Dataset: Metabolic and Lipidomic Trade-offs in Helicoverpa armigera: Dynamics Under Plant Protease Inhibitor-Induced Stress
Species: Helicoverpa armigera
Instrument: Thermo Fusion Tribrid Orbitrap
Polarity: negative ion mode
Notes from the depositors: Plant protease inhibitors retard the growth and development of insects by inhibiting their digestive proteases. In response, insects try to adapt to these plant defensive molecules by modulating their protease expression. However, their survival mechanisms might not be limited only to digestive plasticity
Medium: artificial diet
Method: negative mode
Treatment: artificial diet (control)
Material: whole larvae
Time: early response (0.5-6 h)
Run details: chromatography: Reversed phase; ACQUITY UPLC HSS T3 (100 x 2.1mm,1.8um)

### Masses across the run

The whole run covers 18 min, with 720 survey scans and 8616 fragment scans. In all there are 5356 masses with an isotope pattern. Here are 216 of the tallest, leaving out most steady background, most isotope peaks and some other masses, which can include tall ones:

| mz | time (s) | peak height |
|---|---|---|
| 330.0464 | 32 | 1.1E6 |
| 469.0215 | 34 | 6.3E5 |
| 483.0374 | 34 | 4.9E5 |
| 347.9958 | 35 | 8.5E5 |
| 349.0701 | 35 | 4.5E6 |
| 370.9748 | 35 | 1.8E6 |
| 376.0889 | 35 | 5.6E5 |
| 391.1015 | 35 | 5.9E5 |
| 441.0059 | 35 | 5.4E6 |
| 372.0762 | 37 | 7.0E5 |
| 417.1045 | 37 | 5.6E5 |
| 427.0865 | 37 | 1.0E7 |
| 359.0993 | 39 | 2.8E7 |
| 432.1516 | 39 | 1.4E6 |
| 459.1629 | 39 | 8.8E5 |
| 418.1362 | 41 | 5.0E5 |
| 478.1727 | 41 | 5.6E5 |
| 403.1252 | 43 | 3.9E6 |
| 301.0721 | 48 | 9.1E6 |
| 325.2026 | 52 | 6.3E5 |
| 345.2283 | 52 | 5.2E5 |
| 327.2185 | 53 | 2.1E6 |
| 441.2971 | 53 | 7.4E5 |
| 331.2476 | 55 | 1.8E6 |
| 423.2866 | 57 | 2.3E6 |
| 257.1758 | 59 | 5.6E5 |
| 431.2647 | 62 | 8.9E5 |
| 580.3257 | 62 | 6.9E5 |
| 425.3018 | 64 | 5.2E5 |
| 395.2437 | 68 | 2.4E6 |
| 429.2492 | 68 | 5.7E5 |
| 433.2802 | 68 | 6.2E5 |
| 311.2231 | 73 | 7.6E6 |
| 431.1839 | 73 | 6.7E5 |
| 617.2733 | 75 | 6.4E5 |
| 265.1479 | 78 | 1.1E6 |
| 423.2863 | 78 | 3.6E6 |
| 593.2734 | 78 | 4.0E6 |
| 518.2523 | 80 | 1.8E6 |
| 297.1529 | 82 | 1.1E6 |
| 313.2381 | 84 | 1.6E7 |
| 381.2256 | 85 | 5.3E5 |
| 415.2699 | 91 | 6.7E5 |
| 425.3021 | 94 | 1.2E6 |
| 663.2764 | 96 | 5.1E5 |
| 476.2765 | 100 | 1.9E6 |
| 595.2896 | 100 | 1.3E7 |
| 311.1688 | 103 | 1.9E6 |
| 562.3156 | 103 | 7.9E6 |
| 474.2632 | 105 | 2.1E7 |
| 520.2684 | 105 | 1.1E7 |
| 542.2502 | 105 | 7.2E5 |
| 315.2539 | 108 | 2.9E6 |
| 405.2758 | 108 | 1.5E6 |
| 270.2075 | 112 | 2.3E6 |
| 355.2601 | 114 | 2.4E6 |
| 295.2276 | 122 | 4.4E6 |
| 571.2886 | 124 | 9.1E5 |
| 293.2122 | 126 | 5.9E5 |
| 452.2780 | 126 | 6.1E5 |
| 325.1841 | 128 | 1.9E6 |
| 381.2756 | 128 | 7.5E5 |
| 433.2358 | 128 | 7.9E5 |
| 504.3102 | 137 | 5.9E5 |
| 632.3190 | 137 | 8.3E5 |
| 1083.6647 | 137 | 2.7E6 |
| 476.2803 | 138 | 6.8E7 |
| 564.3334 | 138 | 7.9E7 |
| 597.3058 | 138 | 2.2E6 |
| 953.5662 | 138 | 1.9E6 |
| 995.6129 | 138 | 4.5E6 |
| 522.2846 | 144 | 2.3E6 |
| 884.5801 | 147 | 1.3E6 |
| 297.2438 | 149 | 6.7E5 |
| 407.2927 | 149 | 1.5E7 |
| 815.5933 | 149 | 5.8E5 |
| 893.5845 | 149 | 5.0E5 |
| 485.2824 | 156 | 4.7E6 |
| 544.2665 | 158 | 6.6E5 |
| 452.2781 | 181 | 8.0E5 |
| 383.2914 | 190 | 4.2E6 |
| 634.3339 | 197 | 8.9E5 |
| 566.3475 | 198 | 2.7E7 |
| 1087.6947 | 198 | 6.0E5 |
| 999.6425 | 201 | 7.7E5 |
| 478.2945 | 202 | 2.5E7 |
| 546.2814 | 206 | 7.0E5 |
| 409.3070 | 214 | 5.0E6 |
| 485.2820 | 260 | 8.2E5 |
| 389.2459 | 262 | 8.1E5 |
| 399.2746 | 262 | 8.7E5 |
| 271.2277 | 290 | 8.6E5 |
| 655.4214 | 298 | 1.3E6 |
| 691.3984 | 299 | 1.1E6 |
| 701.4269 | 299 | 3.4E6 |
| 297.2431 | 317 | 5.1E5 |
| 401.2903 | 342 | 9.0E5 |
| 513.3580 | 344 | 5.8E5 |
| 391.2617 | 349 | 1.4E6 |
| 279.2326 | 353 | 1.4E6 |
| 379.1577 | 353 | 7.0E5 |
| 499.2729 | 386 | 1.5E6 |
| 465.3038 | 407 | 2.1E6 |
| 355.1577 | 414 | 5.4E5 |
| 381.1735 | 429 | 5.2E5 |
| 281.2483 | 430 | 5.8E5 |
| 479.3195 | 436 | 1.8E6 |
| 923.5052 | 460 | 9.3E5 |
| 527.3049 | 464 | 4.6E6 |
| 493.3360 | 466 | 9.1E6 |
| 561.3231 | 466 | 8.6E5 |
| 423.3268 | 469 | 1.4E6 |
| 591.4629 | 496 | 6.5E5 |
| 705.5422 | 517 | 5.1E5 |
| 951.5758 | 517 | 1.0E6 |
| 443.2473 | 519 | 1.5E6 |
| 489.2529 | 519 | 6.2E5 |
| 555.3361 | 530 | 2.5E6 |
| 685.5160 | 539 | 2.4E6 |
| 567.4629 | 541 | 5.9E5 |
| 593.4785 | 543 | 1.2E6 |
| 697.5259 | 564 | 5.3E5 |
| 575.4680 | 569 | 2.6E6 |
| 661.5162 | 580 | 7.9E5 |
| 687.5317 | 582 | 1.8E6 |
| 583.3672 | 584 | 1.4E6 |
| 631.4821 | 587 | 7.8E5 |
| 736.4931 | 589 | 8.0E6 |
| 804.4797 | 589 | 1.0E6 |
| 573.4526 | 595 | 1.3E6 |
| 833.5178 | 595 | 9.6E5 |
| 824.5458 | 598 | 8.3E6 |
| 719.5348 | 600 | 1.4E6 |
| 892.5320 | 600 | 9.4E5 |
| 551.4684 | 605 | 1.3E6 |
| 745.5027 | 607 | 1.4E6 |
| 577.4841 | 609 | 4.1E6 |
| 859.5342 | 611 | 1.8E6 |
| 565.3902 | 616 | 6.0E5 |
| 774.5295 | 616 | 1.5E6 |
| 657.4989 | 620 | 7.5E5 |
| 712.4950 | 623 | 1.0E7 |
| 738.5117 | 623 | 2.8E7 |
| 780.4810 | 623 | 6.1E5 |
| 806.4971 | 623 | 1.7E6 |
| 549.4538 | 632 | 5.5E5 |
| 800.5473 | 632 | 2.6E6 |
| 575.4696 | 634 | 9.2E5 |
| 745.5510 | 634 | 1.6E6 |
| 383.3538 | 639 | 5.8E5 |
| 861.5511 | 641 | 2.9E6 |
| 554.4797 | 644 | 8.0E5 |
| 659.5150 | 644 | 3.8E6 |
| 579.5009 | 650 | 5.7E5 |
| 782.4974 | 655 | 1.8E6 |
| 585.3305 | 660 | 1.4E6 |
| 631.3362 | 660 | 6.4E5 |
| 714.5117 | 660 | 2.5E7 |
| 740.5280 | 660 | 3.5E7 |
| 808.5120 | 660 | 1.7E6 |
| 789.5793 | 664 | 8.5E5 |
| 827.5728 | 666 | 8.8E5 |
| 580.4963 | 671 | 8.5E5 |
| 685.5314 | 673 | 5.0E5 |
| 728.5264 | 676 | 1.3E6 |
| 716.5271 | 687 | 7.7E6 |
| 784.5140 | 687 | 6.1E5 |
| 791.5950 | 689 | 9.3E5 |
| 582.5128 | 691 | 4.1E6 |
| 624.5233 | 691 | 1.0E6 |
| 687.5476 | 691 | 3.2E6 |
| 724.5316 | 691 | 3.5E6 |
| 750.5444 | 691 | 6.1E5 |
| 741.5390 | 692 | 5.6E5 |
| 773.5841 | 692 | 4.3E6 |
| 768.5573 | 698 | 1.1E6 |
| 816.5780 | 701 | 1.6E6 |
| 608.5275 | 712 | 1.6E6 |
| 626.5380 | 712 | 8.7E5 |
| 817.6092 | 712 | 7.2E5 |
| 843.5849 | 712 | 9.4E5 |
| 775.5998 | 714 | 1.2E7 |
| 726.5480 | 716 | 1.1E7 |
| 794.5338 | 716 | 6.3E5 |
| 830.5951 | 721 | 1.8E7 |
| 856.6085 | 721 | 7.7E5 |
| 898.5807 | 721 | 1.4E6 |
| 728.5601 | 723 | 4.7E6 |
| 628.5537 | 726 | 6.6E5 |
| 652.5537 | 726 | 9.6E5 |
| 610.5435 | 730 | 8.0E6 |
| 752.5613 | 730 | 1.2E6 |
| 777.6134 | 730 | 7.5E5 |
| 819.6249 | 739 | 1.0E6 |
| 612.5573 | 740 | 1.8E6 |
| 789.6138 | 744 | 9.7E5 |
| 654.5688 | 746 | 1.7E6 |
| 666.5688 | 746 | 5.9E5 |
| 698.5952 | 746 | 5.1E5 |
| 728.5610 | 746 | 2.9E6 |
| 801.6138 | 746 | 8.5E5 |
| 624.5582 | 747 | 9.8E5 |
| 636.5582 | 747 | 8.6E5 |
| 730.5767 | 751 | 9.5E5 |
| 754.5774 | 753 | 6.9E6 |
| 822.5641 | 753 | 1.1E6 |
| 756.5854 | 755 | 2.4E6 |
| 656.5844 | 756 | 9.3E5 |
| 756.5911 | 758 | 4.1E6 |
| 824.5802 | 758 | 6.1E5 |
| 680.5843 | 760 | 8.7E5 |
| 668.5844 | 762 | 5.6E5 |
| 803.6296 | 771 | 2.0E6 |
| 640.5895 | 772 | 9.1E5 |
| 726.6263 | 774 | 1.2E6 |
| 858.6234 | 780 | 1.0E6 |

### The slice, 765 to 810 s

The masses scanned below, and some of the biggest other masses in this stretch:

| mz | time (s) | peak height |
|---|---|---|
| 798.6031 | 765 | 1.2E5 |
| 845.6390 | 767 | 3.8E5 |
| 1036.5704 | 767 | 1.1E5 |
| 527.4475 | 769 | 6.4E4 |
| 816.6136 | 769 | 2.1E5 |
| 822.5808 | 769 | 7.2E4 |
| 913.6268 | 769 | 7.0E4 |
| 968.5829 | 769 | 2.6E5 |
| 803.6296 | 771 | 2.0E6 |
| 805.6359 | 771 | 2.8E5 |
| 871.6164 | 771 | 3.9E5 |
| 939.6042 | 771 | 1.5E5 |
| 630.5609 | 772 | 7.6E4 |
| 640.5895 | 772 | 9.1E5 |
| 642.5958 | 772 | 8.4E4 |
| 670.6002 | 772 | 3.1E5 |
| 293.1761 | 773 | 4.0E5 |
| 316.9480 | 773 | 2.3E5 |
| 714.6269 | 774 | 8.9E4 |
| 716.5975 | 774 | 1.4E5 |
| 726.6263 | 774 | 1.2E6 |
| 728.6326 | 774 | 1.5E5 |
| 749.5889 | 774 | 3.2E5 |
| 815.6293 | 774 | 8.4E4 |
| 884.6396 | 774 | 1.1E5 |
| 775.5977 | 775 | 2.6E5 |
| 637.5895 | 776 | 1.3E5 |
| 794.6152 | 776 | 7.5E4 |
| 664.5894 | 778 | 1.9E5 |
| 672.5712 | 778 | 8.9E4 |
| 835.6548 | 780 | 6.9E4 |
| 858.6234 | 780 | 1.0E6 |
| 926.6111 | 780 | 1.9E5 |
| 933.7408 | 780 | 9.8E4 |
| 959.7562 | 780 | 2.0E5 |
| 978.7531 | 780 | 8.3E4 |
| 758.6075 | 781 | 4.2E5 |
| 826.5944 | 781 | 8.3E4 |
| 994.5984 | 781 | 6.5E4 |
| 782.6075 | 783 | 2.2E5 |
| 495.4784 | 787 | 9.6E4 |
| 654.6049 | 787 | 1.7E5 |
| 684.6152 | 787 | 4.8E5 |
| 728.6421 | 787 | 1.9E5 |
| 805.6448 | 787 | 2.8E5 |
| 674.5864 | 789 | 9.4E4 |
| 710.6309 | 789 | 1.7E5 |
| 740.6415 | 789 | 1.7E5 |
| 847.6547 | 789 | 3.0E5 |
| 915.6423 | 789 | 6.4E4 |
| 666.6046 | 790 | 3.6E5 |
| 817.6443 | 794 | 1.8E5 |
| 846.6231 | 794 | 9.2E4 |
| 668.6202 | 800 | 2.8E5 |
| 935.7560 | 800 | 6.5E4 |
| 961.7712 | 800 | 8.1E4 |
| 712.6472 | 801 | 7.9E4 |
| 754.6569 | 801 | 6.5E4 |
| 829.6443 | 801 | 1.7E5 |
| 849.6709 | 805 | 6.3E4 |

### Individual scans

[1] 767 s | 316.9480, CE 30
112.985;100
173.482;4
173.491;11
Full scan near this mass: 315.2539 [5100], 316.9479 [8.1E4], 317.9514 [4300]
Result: Likely inorganic or metal-containing ion. This scan alone may not settle the call. Confidence 0.78.

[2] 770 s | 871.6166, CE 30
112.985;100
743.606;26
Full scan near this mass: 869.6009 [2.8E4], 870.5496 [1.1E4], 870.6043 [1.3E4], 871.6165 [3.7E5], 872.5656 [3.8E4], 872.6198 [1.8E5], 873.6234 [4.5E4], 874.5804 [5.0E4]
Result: Composition C45H89N2NaO10P-; not identified further. Another ion of the same compound would help confirm this. Confidence 0.94.
Peaks:
m/z 112.985 C2H2NaO4-

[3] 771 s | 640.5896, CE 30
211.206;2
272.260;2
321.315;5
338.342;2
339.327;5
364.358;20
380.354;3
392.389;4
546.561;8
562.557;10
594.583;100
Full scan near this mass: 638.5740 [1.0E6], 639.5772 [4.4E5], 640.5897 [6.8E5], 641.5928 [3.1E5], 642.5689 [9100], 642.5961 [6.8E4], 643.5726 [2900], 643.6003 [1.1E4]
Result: Composition C39H78NO5-; not identified further. Confidence 1.00. Class: Sphingolipids.
Peaks:
m/z 594.583 C38H76NO3- (loss of CH2O2)
m/z 562.557 C37H72NO2- (loss of C2H6O3)
m/z 546.561 C37H72NO- (loss of C2H6O4)
m/z 392.389 C26H50NO-
m/z 364.358 C24H46NO-
m/z 339.327 C22H43O2-
m/z 321.315 C22H41O-

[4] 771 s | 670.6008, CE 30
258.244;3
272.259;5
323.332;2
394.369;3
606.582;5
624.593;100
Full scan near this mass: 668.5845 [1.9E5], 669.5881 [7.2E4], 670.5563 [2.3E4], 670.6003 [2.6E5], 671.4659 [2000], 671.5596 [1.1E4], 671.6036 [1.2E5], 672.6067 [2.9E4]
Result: Composition C40H80NO6-; not identified further. Confidence 1.00. Class: Sphingolipids.
Peaks:
m/z 624.593 C39H78NO4- (loss of CH2O2)
m/z 606.582 C39H76NO3- (loss of CH2O2 + H2O)
m/z 272.259 C16H34NO2-

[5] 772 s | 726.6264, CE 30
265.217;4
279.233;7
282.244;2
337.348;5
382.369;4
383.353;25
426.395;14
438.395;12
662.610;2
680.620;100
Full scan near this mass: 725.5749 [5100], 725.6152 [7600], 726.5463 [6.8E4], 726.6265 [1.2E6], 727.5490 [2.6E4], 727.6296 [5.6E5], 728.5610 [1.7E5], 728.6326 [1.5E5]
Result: Composition C43H84NO7-; not identified further. Confidence 1.00. Class: Sphingolipids.
Peaks:
m/z 680.620 C42H82NO5- (loss of CH2O2)
m/z 438.395 C27H52NO3-
m/z 426.395 C26H52NO3-
m/z 383.353 C24H47O3-
m/z 382.369 C24H48NO2-
m/z 337.348 C23H45O-
m/z 279.233 C18H31O2-

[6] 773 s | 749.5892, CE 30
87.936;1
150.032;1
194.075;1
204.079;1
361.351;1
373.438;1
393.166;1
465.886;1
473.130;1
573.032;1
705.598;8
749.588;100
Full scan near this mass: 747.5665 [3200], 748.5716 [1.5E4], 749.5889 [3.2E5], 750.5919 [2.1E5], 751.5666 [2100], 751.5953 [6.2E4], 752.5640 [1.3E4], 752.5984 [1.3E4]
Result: Likely formula C52H78O3 ([M-H]-, ion C52H77O3-). Confidence 0.94. Class: Prenol lipids.
Ranked candidates for C52H78O3 [M-H]-:
46% 4-hydroxy-3-all-trans-nonaprenylbenzoic acid, CC(C)=CCCC(C)=CCCC(C)=CCCC(C)=CCCC(C)=CCCC(C)=CCCC(C)=CCCC(C)=CCCC(C)=CCc1cc(C(=O)O)ccc1O
54% not listed
Peaks:
m/z 749.588 C52H77O3- precursor
m/z 705.598 C51H77O- (loss of CO2)
m/z 204.079 C12H12O3-•
m/z 150.032 C8H6O3-•

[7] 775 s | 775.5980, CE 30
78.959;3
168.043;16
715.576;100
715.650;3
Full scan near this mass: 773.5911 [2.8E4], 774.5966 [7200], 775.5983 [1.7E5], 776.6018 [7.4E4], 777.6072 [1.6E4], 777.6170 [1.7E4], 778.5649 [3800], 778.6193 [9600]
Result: SM 36:1;O2, C41H83N2O6P, [M+HCOO]-; sphingomyelin by its class-specific fragments.
Peaks:
m/z 715.576 C40H80N2O6P- (loss of C2H4O2)
m/z 168.043 C4H11NO4P-

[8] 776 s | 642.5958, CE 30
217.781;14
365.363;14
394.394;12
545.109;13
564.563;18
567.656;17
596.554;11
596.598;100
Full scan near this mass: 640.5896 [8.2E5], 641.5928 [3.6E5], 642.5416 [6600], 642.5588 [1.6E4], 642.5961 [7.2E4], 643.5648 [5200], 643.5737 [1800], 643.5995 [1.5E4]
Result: Likely the lipid Cer 38:0;O2 (C38H77NO3, [M+HCOO]-). The selected precursor is its M+2 isotope peak. Confidence 0.89.

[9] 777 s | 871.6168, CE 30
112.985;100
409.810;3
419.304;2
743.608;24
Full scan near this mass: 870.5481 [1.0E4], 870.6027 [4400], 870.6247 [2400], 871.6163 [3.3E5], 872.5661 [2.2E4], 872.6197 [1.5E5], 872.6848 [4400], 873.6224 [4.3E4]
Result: Composition C45H89N2NaO10P-; not identified further. Another ion of the same compound would help confirm this. Confidence 0.96.
Peaks:
m/z 112.985 C2H2NaO4-

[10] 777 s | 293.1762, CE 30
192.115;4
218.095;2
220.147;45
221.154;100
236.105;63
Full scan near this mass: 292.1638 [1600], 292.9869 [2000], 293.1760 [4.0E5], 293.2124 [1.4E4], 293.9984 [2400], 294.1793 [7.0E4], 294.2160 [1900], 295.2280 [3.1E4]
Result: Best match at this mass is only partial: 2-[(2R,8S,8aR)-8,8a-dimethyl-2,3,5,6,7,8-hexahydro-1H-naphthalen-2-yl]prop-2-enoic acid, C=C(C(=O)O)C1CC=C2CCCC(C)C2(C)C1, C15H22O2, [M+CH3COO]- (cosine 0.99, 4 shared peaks). Formula candidates: C17H25O4-, score 0.88.

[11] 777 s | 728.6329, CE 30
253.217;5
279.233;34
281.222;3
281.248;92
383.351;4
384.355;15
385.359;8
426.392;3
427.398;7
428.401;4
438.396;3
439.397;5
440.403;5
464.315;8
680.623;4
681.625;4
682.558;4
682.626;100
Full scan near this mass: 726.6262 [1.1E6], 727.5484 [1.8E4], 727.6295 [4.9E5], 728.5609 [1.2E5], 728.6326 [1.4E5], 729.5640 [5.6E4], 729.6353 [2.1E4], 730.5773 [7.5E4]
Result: Composition C43H84NO7-; not identified further. Confidence 0.91. Class: Sphingolipids. The selected precursor is its M+2 isotope peak.

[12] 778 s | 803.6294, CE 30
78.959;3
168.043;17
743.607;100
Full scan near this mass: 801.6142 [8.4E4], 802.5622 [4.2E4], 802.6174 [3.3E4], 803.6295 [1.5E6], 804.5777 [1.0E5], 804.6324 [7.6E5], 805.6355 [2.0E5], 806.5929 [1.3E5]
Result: Lipid SM 38:1;O2 (C43H87N2O6P, [M+HCOO]-); chains and positions are not fixed. Confidence 0.99.
Peaks:
m/z 743.607 C42H84N2O6P- (loss of C2H4O2)
m/z 168.043 C4H11NO4P-

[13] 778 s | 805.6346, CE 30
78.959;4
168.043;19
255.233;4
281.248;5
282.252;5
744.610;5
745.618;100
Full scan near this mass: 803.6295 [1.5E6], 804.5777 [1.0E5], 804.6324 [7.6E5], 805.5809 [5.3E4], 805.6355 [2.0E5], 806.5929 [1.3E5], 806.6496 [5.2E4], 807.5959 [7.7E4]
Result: Likely the lipid SM 38:1;O2 (C43H87N2O6P, [M+HCOO]-). The selected precursor is its M+2 isotope peak. Confidence 0.79.

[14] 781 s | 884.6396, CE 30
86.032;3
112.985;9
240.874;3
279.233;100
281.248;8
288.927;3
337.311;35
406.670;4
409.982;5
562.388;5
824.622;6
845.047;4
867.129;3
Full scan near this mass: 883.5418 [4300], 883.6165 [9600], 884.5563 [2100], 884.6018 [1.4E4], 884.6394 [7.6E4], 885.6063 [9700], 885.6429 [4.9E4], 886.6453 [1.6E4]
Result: The fragments point to phosphatidylcholine: PC 18:2_22:1, C48H90NO8P, [M+HCOO]-.
Peaks:
m/z 562.388 C29H57NO7P-
m/z 337.311 C22H41O2-
m/z 281.248 C18H33O2-
m/z 279.233 C18H31O2-

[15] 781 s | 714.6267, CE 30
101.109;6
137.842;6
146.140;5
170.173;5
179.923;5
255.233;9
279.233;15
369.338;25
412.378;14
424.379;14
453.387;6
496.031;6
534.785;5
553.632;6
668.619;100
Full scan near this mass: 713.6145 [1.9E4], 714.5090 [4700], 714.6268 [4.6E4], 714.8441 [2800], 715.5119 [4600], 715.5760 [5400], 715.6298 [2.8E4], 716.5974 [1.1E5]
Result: Composition C42H84NO7-; not identified further. Confidence 1.00. Class: Sphingolipids.
Peaks:
m/z 668.619 C41H82NO5- (loss of CH2O2)
m/z 424.379 C26H50NO3-
m/z 412.378 C25H50NO3-
m/z 369.338 C23H45O3-
m/z 279.233 C18H31O2-
m/z 255.233 C16H31O2-

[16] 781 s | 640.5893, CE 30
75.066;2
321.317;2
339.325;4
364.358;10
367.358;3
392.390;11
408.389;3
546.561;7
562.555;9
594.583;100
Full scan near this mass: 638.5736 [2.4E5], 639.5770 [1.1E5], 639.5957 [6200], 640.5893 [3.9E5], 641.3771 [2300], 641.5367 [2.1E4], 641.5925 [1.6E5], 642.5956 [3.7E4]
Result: Composition C39H78NO5-; not identified further. Confidence 1.00. Class: Sphingolipids.
Peaks:
m/z 594.583 C38H76NO3- (loss of CH2O2)
m/z 562.555 C37H72NO2- (loss of C2H6O3)
m/z 546.561 C37H72NO- (loss of C2H6O4)
m/z 392.390 C26H50NO-
m/z 364.358 C24H46NO-

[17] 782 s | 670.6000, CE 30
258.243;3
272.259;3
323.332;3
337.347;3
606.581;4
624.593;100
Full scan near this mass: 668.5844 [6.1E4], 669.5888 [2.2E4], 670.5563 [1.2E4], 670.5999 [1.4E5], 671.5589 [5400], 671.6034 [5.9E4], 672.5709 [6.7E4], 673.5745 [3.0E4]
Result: Composition C40H80NO6-; not identified further. Confidence 1.00. Class: Sphingolipids.
Peaks:
m/z 624.593 C39H78NO4- (loss of CH2O2)

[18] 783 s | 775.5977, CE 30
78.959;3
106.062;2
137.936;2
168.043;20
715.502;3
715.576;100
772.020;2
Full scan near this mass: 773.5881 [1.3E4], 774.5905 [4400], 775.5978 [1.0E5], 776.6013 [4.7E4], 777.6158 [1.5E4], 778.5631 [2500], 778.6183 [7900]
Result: Fragments are those of a sphingomyelin. Mass fits SM 36:1;O2, C41H83N2O6P, as [M+HCOO]-.
Peaks:
m/z 715.576 C40H80N2O6P- (loss of C2H4O2)
m/z 168.043 C4H11NO4P-

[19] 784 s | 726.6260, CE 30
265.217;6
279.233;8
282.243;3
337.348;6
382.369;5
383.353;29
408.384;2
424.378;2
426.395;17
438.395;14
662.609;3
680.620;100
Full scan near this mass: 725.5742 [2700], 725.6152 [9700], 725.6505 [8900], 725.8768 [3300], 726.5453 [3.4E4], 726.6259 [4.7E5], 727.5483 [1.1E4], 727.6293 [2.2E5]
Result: Composition C43H84NO7-; not identified further. Confidence 1.00. Class: Sphingolipids.
Peaks:
m/z 680.620 C42H82NO5- (loss of CH2O2)
m/z 438.395 C27H52NO3-
m/z 426.395 C26H52NO3-
m/z 383.353 C24H47O3-
m/z 382.369 C24H48NO2-
m/z 337.348 C23H45O-
m/z 279.233 C18H31O2-
m/z 265.217 C17H29O2-

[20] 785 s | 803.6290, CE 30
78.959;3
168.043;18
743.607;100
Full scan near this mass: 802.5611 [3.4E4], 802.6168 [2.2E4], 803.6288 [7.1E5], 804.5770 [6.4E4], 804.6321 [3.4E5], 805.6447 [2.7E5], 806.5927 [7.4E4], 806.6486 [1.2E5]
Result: Lipid SM 38:1;O2 (C43H87N2O6P, [M+HCOO]-); chains and positions are not fixed. Confidence 0.99.
Peaks:
m/z 743.607 C42H84N2O6P- (loss of C2H4O2)
m/z 168.043 C4H11NO4P-

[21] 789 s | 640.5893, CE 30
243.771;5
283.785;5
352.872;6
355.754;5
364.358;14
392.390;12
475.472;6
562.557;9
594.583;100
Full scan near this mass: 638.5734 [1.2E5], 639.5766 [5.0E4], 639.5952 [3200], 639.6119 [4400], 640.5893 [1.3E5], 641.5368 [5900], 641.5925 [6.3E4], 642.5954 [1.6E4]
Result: Composition C39H78NO5-; not identified further. Confidence 1.00. Class: Sphingolipids.
Peaks:
m/z 594.583 C38H76NO3- (loss of CH2O2)
m/z 562.557 C37H72NO2- (loss of C2H6O3)
m/z 392.390 C26H50NO-
m/z 364.358 C24H46NO-

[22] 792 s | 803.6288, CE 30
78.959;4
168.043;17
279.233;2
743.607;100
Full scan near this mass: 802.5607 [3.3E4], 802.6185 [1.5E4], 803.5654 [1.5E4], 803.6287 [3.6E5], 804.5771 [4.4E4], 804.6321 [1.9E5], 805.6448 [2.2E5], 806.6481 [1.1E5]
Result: Level 3: SM 38:1;O2 | C43H87N2O6P | [M+HCOO]-.
Peaks:
m/z 743.607 C42H84N2O6P- (loss of C2H4O2)
m/z 168.043 C4H11NO4P-
m/z 78.959 O3P-

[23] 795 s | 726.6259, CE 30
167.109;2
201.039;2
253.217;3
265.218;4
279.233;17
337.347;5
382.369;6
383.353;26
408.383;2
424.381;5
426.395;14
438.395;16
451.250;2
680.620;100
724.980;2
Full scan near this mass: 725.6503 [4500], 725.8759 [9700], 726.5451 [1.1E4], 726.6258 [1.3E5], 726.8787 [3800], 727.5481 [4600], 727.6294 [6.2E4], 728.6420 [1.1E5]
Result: Composition C43H84NO7-; not identified further. Confidence 1.00. Class: Sphingolipids.
Peaks:
m/z 680.620 C42H82NO5- (loss of CH2O2)
m/z 438.395 C27H52NO3-
m/z 426.395 C26H52NO3-
m/z 424.381 C26H50NO3-
m/z 383.353 C24H47O3-
m/z 382.369 C24H48NO2-
m/z 337.347 C23H45O-
m/z 279.233 C18H31O2-

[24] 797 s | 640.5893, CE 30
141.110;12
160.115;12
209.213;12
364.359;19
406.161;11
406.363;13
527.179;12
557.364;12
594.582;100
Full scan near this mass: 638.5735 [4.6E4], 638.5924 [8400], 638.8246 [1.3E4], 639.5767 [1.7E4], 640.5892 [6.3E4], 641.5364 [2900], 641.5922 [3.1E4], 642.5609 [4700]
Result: Composition C39H78NO5-; not identified further. Confidence 0.92. Class: Sphingolipids.
Peaks:
m/z 594.582 C38H76NO3- (loss of CH2O2)
m/z 364.359 C24H46NO-

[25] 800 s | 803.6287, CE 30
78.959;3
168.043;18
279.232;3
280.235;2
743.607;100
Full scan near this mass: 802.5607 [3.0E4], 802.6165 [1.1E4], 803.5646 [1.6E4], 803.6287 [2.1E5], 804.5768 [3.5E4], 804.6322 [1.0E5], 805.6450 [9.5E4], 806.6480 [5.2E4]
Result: Fragments are those of a sphingomyelin. Mass fits SM 38:1;O2, C43H87N2O6P, as [M+HCOO]-.
Peaks:
m/z 743.607 C42H84N2O6P- (loss of C2H4O2)
m/z 168.043 C4H11NO4P-

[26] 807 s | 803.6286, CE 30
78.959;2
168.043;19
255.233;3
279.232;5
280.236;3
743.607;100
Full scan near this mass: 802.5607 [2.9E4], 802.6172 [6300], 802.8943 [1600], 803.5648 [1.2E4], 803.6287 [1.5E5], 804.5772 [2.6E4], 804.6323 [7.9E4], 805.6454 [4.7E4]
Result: SM 38:1;O2, C43H87N2O6P, [M+HCOO]-; sphingomyelin by its class-specific fragments.
Peaks:
m/z 743.607 C42H84N2O6P- (loss of C2H4O2)
m/z 279.232 C18H31O2-
m/z 168.043 C4H11NO4P-

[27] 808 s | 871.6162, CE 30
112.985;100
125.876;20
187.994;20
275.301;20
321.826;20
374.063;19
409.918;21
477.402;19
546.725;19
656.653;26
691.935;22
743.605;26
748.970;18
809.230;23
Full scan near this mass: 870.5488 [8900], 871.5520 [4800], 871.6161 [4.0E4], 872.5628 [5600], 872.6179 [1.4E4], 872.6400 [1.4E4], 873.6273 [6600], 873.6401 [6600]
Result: This mass peaks at the same time as that of scan 12, and together they fit one molecule, C43H87N2O6P, as [M+HCOO]- there and [M+HCOO+HCOONa]- here. That would make the ion C45H89N2NaO10P-.
Peaks:
m/z 656.653 C41H86NO4-
m/z 477.402 C27H54N2NaO3-
m/z 112.985 C2H2NaO4-

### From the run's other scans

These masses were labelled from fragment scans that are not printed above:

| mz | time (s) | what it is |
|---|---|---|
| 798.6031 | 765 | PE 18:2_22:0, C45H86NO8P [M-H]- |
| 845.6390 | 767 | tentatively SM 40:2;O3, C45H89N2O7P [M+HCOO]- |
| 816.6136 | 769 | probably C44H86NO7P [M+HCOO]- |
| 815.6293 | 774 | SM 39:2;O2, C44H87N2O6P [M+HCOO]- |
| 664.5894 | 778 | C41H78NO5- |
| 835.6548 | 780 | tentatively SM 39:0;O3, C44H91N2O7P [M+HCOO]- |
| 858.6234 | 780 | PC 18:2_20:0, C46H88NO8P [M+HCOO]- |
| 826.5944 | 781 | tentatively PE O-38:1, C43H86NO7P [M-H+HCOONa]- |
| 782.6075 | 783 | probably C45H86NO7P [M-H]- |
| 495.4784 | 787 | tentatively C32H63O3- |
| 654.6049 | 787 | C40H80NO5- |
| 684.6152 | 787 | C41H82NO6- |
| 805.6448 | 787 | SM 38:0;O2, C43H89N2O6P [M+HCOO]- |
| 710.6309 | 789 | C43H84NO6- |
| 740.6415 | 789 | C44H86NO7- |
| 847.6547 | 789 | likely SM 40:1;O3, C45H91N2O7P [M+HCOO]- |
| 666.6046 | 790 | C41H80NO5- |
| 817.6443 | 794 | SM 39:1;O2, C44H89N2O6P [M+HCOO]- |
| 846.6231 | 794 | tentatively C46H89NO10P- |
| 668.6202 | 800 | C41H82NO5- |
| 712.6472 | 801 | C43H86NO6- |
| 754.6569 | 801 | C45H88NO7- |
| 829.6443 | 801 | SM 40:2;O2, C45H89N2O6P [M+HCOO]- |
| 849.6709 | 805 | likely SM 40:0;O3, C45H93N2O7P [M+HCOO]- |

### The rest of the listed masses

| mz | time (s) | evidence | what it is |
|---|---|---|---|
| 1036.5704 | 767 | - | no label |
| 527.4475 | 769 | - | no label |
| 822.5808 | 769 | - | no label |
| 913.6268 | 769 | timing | probably [M+HCOO+HCOONa]- of the molecule that gives 845.6390 (tentatively SM 40:2;O3) |
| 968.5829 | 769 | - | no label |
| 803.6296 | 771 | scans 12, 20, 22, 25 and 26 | SM 38:1;O2, C43H87N2O6P [M+HCOO]- |
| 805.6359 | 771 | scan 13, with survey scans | probably an isotope peak of 803.6296 |
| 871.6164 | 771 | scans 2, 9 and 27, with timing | probably [M+HCOO+HCOONa]- of the molecule that gives 803.6296 (SM 38:1;O2) |
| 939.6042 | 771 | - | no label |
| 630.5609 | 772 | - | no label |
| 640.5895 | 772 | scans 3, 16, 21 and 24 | C39H78NO5- |
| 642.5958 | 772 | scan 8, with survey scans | probably an isotope peak of 640.5895 |
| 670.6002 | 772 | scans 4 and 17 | C40H80NO6- |
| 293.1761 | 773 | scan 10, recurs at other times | no label (perhaps background, or a peak's tail) |
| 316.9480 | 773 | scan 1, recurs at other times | probably an inorganic or metal-containing ion (perhaps background, or a peak's tail) |
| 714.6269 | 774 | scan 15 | C42H84NO7- |
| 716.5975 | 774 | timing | probably [M+Cl]- of the molecule that gives 726.6263 (C42H83NO5) |
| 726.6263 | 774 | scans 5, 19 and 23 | C43H84NO7-, which with 716.5975 and 794.6152 fits [M+HCOO]- of C42H83NO5 |
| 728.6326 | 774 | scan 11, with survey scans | probably an isotope peak of 726.6263 |
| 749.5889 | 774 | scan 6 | probably C52H78O3 [M-H]- |
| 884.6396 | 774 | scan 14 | PC 18:2_22:1, C48H90NO8P [M+HCOO]- |
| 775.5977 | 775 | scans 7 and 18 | SM 36:1;O2, C41H83N2O6P [M+HCOO]- |
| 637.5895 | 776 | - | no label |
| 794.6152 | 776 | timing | probably [M+HCOO+HCOONa]- of the molecule that gives 726.6263 (C42H83NO5) |
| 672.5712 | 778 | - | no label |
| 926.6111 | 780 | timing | probably [M+HCOO+HCOONa]- of the molecule that gives 858.6234 (PC 18:2_20:0) |
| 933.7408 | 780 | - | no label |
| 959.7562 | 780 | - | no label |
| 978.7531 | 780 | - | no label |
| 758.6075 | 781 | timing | probably [M-H]- of the molecule that gives 826.5944 (tentatively PE O-38:1) |
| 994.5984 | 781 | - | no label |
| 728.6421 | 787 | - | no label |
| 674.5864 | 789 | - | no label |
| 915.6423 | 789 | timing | probably [M+HCOO+HCOONa]- of the molecule that gives 847.6547 (likely SM 40:1;O3) |
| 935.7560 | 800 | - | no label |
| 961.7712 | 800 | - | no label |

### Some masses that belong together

- At 767 s, 2 masses probably come from one molecule, tentatively SM 40:2;O3 (C45H89N2O7P): 845.6390 [M+HCOO]- and 913.6268 [M+HCOO+HCOONa]-.
- At 771 s, 2 masses probably come from one molecule, SM 38:1;O2 (C43H87N2O6P): 803.6296 [M+HCOO]- and 871.6164 [M+HCOO+HCOONa]-.
- At 774 s, 3 masses probably come from one molecule, C42H83NO5: 726.6263 [M+HCOO]-, 716.5975 [M+Cl]- and 794.6152 [M+HCOO+HCOONa]-.
- At 780 s, 2 masses probably come from one molecule, PC 18:2_20:0 (C46H88NO8P): 858.6234 [M+HCOO]- and 926.6111 [M+HCOO+HCOONa]-.
- At 781 s, 2 masses probably come from one molecule, tentatively PE O-38:1 (C43H86NO7P): 826.5944 [M-H+HCOONa]- and 758.6075 [M-H]-.
- At 789 s, 2 masses probably come from one molecule, likely SM 40:1;O3 (C45H91N2O7P): 847.6547 [M+HCOO]- and 915.6423 [M+HCOO+HCOONa]-.